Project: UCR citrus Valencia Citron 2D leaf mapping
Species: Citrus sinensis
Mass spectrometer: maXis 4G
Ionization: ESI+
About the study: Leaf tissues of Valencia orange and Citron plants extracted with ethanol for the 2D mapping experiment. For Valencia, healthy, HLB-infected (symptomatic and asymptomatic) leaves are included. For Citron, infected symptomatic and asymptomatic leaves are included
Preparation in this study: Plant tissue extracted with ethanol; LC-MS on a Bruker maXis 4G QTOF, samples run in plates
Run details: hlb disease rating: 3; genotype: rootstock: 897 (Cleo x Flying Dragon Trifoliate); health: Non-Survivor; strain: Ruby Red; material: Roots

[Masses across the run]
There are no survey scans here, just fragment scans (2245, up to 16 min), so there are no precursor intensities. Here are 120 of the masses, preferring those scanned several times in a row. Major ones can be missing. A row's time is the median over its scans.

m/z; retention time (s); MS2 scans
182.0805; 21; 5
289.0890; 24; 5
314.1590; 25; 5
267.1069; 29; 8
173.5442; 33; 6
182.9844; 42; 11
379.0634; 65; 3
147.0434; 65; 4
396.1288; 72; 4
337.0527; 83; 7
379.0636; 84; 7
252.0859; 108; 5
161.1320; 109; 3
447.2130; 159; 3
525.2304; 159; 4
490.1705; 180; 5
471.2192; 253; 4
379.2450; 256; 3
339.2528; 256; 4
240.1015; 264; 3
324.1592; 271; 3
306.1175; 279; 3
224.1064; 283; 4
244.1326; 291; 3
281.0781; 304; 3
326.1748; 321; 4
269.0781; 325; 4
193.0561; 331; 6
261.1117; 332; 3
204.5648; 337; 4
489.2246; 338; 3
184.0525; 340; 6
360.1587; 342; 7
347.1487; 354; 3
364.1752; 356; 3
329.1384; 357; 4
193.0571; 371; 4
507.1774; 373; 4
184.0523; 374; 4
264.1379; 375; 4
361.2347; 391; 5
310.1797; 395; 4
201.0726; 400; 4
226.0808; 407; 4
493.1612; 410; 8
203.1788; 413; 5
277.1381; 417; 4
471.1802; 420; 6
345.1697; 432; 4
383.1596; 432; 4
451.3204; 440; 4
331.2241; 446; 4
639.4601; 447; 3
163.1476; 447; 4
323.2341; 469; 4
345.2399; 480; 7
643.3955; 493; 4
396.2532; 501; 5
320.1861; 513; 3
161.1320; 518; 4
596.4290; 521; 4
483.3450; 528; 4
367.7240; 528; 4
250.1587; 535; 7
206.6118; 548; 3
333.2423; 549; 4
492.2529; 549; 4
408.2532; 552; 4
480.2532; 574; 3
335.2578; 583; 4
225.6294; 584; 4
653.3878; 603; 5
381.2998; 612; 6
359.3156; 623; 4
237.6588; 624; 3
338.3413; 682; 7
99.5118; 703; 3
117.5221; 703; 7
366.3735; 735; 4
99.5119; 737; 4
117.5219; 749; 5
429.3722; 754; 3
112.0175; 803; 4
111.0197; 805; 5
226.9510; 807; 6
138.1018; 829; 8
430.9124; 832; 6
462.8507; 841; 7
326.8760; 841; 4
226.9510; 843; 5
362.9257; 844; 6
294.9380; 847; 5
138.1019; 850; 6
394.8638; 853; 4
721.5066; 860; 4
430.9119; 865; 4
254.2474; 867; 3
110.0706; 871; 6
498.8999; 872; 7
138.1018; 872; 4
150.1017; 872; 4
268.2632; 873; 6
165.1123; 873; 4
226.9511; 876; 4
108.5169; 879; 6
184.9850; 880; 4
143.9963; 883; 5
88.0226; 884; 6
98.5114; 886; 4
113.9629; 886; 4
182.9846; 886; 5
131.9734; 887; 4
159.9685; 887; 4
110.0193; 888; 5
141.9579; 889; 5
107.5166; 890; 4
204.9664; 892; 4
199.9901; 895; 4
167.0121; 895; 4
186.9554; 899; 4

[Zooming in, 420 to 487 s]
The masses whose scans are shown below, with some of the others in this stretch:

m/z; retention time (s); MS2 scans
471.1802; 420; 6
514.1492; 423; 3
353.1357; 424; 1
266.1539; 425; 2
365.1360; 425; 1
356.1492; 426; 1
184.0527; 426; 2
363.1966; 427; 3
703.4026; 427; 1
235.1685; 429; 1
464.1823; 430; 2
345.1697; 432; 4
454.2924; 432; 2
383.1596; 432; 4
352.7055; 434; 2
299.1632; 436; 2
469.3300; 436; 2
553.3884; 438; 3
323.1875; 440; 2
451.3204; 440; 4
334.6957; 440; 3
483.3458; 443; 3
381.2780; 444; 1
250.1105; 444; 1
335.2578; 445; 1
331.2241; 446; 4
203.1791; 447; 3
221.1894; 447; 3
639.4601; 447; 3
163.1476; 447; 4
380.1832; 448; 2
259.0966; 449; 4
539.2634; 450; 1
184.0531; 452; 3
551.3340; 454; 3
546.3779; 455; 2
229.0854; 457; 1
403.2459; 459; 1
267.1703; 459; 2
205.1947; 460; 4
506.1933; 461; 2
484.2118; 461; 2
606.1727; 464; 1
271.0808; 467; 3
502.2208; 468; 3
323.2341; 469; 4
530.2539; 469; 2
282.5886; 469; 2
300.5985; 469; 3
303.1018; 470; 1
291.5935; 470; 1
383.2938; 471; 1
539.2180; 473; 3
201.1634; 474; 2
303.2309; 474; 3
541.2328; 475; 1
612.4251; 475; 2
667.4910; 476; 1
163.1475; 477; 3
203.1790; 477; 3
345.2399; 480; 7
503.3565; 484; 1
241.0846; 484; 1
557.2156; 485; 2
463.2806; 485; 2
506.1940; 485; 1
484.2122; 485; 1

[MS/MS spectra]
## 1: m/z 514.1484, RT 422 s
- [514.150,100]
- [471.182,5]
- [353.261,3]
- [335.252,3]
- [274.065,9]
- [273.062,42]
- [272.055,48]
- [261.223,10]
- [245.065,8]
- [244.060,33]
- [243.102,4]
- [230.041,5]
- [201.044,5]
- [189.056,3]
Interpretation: Best ion formula, uncertain: C29H24NO8+. Estimated probability 0.61.
Ranked candidates for C29H23NO8 [M+H]+: COc1ccc2ccc(=O)oc2c1C=CC1(C)COc2c(ccc3c(=O)c4c(O)cc(O)cc4n(C)c23)O1 (in silico) (12%); something else (88%)
Assigned peaks: 243.102 C15H15O3+; 244.060 C13H10NO4+; 272.055 C14H10NO5+; 514.150 precursor

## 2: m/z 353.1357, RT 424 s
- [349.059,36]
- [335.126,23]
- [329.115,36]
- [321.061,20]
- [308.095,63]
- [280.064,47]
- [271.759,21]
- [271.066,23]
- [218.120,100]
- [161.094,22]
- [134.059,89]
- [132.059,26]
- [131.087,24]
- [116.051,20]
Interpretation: Best ion formula, uncertain: C21H21O5+. This scan alone may not settle the call. Much of the strong signal is not assigned to this ion.

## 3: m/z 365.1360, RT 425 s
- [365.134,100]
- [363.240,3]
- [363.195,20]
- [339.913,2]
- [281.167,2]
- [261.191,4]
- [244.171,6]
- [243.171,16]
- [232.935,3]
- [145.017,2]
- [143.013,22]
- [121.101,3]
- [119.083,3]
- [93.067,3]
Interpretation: Composition C20H22NaO5+; not identified further. This ion alone may not settle the call.

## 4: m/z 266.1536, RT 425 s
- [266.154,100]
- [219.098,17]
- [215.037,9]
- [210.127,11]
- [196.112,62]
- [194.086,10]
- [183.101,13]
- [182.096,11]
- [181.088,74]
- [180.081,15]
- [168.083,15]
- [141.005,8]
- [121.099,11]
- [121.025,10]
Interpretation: C18H20NO+; most likely C18H19NO as [M+H]+. No structure assigned. Estimated probability 0.82.
Ranked candidates for C18H19NO [M+H]+: CCCC(=O)N1c2c(-c3ccccc3)cc(C)c(C)c21 (13%); 5-ethyl-2-[4-(prop-2-ynoxymethyl)phenyl]aniline, C#CCOCc1ccc(-c2ccc(CC)cc2N)cc1 (4%); something else (83%)
Assigned peaks: 180.081 C13H10N+; 182.096 C13H12N+; 196.112 C14H14N+; 210.127 C15H16N+; 266.154 precursor

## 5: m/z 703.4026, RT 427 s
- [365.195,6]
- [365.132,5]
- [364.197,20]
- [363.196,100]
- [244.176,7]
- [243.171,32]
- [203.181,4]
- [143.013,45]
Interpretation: Best ion formula, uncertain: C38H64NaO6S2+. Estimated probability 0.65.
Assigned peaks: 203.181 C12H27S+; 243.171 C15H24NaO+

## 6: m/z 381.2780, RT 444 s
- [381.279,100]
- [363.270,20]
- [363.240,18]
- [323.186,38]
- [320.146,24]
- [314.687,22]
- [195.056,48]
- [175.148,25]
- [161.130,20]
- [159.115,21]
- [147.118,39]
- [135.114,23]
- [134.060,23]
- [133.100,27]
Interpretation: Best ion formula, uncertain: C26H37O2+. May be an in-source fragment. Much of the strong signal is not assigned to this ion.

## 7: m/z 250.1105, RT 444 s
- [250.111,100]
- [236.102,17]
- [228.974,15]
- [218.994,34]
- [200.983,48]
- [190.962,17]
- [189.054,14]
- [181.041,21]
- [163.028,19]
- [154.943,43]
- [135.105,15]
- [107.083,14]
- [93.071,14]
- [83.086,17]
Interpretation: By mass alone: 83.086 C6H11+.

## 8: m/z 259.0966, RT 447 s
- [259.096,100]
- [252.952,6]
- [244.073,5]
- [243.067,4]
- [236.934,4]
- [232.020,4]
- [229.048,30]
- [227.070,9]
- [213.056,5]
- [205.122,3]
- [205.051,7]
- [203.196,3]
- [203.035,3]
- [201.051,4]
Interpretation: Composition C15H15O4+; not identified further. Estimated probability 1.00.
Ranked candidates for C15H14O4 [M+H]+: Xanthoxyletin, COc1c2c(cc3oc(=O)ccc13)OC(C)(C)C=C2 (24%); Alloxanthoxyletin, COc1cc2oc(=O)ccc2c2c1C=CC(C)(C)O2 (14%); 5-Methoxyseselin, COc1cc2c(c3oc(=O)ccc13)C=CC(C)(C)O2 (7%); 4-methoxy-8,8-dimethylpyrano[2,3-f]chromen-2-one, COc1cc(=O)oc2c3c(ccc12)OC(C)(C)C=C3 (5%); something else (50%)
Assigned peaks: 205.051 C11H9O4+; 227.070 C14H11O3+; 229.048 C13H9O4+; 259.096 precursor

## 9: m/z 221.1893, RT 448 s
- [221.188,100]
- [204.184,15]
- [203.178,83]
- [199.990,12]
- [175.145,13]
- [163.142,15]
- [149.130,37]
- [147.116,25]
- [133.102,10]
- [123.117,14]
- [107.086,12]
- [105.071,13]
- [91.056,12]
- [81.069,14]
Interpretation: Composition C15H25O+; not identified further. Estimated probability 1.00.
Ranked candidates for C15H24O [M+H]+: b-Caryophyllene oxide, C=C1CCC2OC2(C)CCC2C1CC2(C)C (24%); something else (76%)
Assigned peaks: 81.069 C6H9+; 107.086 C8H11+; 123.117 C9H15+; 133.102 C10H13+; 147.116 C11H15+; 203.178 C15H23+; 221.188 precursor

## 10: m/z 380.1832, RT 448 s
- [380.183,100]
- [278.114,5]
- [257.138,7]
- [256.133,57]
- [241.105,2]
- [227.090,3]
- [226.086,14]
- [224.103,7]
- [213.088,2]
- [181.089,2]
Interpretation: C21H27NNaO4+; most likely C21H27NO4 as [M+Na]+. No structure assigned. Estimated probability 0.93. Class: Quinolines and derivatives.
Assigned peaks: 224.103 C13H15NNaO+; 226.086 C14H12NO2+; 256.133 C16H18NO2+; 278.114 C16H17NNaO2+; 380.183 precursor

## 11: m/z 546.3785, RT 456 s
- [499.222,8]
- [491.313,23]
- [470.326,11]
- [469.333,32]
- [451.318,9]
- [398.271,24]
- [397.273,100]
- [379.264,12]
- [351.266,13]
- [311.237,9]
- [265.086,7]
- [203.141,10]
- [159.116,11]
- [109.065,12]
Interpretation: Composition C32H52NO6+; not identified further. Estimated probability 0.97.
Assigned peaks: 109.065 C7H9O+; 159.116 C12H15+; 203.141 C14H19O+; 265.086 C17H13O3+; 311.237 C22H31O+; 351.266 C25H35O+; 397.273 C26H37O3+; 398.271 C25H36NO3+; 451.318 C30H43O3+; 469.333 C30H45O4+; 470.326 C29H44NO4+

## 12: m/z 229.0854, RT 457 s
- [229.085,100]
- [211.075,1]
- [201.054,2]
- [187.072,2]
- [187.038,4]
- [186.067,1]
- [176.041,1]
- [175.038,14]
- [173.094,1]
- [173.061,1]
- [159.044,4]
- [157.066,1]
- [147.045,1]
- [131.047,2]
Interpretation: C14H13O3+; most likely C14H12O3 as [M+H]+. No structure assigned. Estimated probability 0.97.
Ranked candidates for C14H12O3 [M+H]+: Seselin, CC1(C)C=Cc2c(ccc3ccc(=O)oc23)O1 (19%); Xanthyletin, CC1(C)C=Cc2cc3ccc(=O)oc3cc2O1 (11%); something else (70%)
Assigned peaks: 147.045 C9H7O2+; 157.066 C11H9O+; 159.044 C10H7O2+; 173.061 C11H9O2+; 173.094 C12H13O+; 175.038 C10H7O3+; 187.038 C11H7O3+; 201.054 C12H9O3+; 211.075 C14H11O2+; 229.085 precursor

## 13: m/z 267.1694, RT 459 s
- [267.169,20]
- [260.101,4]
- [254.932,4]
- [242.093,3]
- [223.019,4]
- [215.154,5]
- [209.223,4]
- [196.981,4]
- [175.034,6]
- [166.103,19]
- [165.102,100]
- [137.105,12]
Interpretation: Candidate ion formulas, none certain: C14H23N2O3+ 0.09.

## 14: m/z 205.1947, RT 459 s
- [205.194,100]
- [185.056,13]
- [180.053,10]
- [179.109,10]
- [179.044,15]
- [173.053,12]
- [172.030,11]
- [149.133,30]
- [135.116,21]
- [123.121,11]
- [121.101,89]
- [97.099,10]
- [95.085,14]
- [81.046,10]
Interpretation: Composition C15H25+; not identified further. Estimated probability 1.00.
Assigned peaks: 95.085 C7H11+; 121.101 C9H13+; 135.116 C10H15+; 149.133 C11H17+; 205.194 precursor

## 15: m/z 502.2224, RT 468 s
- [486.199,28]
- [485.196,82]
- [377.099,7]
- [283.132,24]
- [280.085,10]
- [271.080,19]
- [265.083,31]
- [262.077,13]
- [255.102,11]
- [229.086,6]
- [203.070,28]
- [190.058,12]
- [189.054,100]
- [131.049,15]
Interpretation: C30H32NO6+; most likely C30H28O6 as [M+NH4]+. No structure assigned. Estimated probability 0.99. Class: Coumarins and derivatives.
Assigned peaks: 131.049 C9H7O+; 189.054 C11H9O3+; 203.070 C12H11O3+; 229.086 C14H13O3+; 255.102 C16H15O3+; 265.083 C17H13O3+; 283.132 C18H19O3+; 377.099 C22H17O6+; 485.196 C30H29O6+

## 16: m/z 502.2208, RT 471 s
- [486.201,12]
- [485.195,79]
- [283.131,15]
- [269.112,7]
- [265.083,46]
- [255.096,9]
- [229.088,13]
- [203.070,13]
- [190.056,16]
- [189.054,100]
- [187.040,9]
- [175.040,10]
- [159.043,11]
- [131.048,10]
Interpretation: C30H32NO6+; most likely C30H28O6 as [M+NH4]+. No structure assigned. Estimated probability 0.95. Class: Coumarins and derivatives.
Assigned peaks: 131.048 C9H7O+; 159.043 C10H7O2+; 189.054 C11H9O3+; 203.070 C12H11O3+; 265.083 C17H13O3+; 283.131 C18H19O3+; 485.195 C30H29O6+

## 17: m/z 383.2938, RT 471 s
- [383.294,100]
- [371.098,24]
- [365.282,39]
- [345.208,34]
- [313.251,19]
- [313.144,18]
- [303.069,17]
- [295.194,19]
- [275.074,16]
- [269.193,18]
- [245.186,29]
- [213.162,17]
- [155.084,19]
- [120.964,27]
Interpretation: Best ion formula, uncertain: C26H39O2+. Much of the strong signal is not assigned to this ion.

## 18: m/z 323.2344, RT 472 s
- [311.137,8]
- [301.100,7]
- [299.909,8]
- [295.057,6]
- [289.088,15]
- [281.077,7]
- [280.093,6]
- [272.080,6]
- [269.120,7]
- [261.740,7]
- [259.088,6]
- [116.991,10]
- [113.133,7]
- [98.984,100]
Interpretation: Composition C16H36O4P+; not identified further. Estimated probability 0.97. Class: Organic phosphoric acids and derivatives.
Ranked candidates for C16H35O4P [M+H]+: Bis(2-ethylhexyl) phosphate, CCCCC(CC)COP(=O)(O)OCC(CC)CCCC (24%); something else (76%)
Assigned peaks: 98.984 H4O4P+; 113.133 C8H17+

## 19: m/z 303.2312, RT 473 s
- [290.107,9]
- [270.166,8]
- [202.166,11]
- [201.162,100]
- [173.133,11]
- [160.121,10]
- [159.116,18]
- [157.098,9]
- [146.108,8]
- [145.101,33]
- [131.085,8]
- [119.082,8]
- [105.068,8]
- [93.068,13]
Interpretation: Composition C20H31O2+; not identified further. Estimated probability 0.93.
Assigned peaks: 93.068 C7H9+; 105.068 C8H9+; 131.085 C10H11+; 145.101 C11H13+; 159.116 C12H15+; 173.133 C13H17+; 201.162 C15H21+

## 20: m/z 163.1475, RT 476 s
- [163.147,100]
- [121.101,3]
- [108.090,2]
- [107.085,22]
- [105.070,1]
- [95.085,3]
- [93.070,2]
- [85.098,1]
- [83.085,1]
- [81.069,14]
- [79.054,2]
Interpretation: Composition C12H19+; not identified further. Estimated probability 1.00.
Assigned peaks: 79.054 C6H7+; 81.069 C6H9+; 93.070 C7H9+; 95.085 C7H11+; 107.085 C8H11+; 121.101 C9H13+; 163.147 precursor

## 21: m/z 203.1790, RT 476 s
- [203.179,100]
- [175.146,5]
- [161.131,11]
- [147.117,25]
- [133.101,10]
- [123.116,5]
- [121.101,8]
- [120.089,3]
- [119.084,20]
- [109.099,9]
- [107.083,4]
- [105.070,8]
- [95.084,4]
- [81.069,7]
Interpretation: Composition C15H23+; not identified further. Estimated probability 1.00.
Assigned peaks: 81.069 C6H9+; 95.084 C7H11+; 105.070 C8H9+; 109.099 C8H13+; 119.084 C9H11+; 121.101 C9H13+; 123.116 C9H15+; 133.101 C10H13+; 147.117 C11H15+; 161.131 C12H17+; 175.146 C13H19+; 203.179 precursor

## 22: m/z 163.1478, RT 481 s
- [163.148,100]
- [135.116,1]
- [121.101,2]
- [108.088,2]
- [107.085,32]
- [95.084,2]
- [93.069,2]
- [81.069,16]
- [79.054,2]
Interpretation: Composition C12H19+; not identified further. Estimated probability 1.00.
Assigned peaks: 79.054 C6H7+; 81.069 C6H9+; 93.069 C7H9+; 95.084 C7H11+; 107.085 C8H11+; 121.101 C9H13+; 135.116 C10H15+; 163.148 precursor

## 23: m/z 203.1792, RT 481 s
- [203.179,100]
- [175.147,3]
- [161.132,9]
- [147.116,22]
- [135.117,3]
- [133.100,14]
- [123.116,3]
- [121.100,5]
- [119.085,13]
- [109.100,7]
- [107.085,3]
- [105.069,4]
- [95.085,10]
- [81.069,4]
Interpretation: Composition C15H23+; not identified further. Estimated probability 1.00.
Assigned peaks: 81.069 C6H9+; 95.085 C7H11+; 105.069 C8H9+; 107.085 C8H11+; 109.100 C8H13+; 119.085 C9H11+; 121.100 C9H13+; 123.116 C9H15+; 133.100 C10H13+; 135.117 C10H15+; 147.116 C11H15+; 161.132 C12H17+; 175.147 C13H19+; 203.179 precursor

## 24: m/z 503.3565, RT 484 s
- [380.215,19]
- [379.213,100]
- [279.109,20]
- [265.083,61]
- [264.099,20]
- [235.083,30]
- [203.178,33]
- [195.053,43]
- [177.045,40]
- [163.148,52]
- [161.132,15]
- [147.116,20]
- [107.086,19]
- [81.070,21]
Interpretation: By mass alone: 163.148 C12H19+, 161.132 C12H17+, 147.116 C11H15+, 107.086 C8H11+, 81.070 C6H9+.

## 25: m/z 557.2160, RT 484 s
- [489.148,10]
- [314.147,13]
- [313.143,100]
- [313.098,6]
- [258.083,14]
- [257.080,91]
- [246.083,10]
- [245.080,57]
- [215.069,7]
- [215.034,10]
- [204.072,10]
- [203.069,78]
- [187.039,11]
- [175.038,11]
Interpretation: C33H33O8+; most likely C33H32O8 as [M+H]+. No structure assigned. Estimated probability 0.97. Class: Coumarins and derivatives.
Ranked candidates for C33H32O8 [M+H]+: C=CC(C)(C)c1c2c(c(OC3c4c(ccc5ccc(=O)oc45)OC(C)(C)C3O)c3ccc(=O)oc13)C=CC(C)(C)O2 (19%); something else (81%)
Assigned peaks: 175.038 C10H7O3+; 187.039 C11H7O3+; 203.069 C12H11O3+; 215.034 C12H7O4+; 215.069 C13H11O3+; 245.080 C14H13O4+; 257.080 C15H13O4+; 313.143 C19H21O4+

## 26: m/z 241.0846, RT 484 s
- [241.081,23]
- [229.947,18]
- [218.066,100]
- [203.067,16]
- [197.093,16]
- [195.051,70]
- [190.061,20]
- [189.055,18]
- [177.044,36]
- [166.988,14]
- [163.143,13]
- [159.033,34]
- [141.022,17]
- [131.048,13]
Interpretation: Best ion formula, uncertain: C15H13O3+. This scan alone may not settle the call. Much of the strong signal is not assigned to this ion.

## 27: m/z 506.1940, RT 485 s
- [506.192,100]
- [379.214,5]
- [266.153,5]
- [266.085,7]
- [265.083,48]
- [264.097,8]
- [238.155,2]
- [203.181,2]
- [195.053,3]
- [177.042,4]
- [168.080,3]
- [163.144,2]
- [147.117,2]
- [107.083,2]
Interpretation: Best ion formula, uncertain: C30H29NNaO5+. This ion alone may not settle the call. Estimated probability 0.82.
Assigned peaks: 147.117 C11H15+; 168.080 C12H10N+; 238.155 C15H21NNa+; 264.097 C15H15NNaO2+; 506.192 precursor

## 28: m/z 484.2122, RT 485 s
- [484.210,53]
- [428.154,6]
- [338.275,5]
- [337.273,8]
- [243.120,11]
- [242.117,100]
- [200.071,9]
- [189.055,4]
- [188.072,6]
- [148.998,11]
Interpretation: Best ion formula, uncertain: C30H30NO5+. Estimated probability 0.84.
Assigned peaks: 200.071 C12H10NO2+; 242.117 C15H16NO2+; 484.210 precursor

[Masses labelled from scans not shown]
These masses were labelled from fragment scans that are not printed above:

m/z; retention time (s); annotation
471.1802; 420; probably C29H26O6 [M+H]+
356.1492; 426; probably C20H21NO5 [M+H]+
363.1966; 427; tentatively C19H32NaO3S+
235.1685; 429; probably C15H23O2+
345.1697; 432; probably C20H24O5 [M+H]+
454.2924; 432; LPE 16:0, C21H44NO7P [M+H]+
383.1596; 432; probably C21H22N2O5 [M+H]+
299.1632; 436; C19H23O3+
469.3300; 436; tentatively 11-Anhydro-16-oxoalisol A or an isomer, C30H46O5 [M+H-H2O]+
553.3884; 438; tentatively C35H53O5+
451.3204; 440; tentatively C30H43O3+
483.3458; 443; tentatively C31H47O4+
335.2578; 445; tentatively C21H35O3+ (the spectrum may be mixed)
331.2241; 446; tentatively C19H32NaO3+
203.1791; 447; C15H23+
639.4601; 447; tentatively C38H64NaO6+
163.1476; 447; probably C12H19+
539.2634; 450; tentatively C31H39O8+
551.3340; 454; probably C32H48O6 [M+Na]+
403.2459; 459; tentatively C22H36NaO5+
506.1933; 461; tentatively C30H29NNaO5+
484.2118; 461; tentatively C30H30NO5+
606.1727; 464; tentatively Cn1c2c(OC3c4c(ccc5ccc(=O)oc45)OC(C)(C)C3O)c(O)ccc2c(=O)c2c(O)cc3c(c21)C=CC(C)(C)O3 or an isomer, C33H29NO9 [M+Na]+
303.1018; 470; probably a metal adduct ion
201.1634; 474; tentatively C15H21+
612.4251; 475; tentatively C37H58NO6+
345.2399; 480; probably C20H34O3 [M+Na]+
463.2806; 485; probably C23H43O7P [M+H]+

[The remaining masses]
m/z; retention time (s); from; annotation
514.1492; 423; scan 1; tentatively C29H24NO8+
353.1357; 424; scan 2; tentatively C21H21O5+ (the spectrum may be mixed)
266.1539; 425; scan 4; probably C18H19NO [M+H]+
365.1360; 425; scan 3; probably C20H22NaO5+
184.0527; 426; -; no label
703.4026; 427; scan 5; tentatively C38H64NaO6S2+
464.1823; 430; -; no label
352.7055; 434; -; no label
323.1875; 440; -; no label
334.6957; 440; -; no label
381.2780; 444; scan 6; tentatively C26H37O2+ (the spectrum may be mixed)
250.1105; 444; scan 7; no label
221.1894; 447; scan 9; C15H25O+
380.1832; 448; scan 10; probably C21H27NO4 [M+Na]+
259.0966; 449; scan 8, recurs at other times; C15H15O4+ (perhaps background, or a peak's tail)
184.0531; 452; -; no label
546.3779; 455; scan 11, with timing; probably [M+NH4]+ of the molecule that gives 551.3340 (C32H48O6)
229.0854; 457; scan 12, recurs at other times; probably C14H12O3 [M+H]+ (perhaps background, or a peak's tail)
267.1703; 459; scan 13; no label
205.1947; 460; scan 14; C15H25+
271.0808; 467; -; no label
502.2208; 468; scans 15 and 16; probably C30H28O6 [M+NH4]+
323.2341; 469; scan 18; C16H36O4P+
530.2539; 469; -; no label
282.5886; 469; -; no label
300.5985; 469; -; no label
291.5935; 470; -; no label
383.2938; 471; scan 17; tentatively C26H39O2+ (the spectrum may be mixed)
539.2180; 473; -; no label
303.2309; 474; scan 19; C20H31O2+
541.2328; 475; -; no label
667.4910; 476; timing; probably [2M+Na]+ of the molecule that gives 345.2399 (C20H34O3)
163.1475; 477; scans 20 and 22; C12H19+
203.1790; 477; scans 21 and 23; C15H23+
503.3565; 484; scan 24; no label
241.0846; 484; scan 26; tentatively C15H13O3+ (the spectrum may be mixed)
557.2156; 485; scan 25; probably C33H32O8 [M+H]+
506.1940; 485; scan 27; tentatively C30H29NNaO5+
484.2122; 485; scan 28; tentatively C30H30NO5+

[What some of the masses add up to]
- At 454 s, 2 masses probably come from one molecule, C32H48O6: 551.3340 [M+Na]+ and 546.3779 [M+NH4]+.
- At 480 s, 2 masses probably come from one molecule, C20H34O3: 345.2399 [M+Na]+ and 667.4910 [2M+Na]+.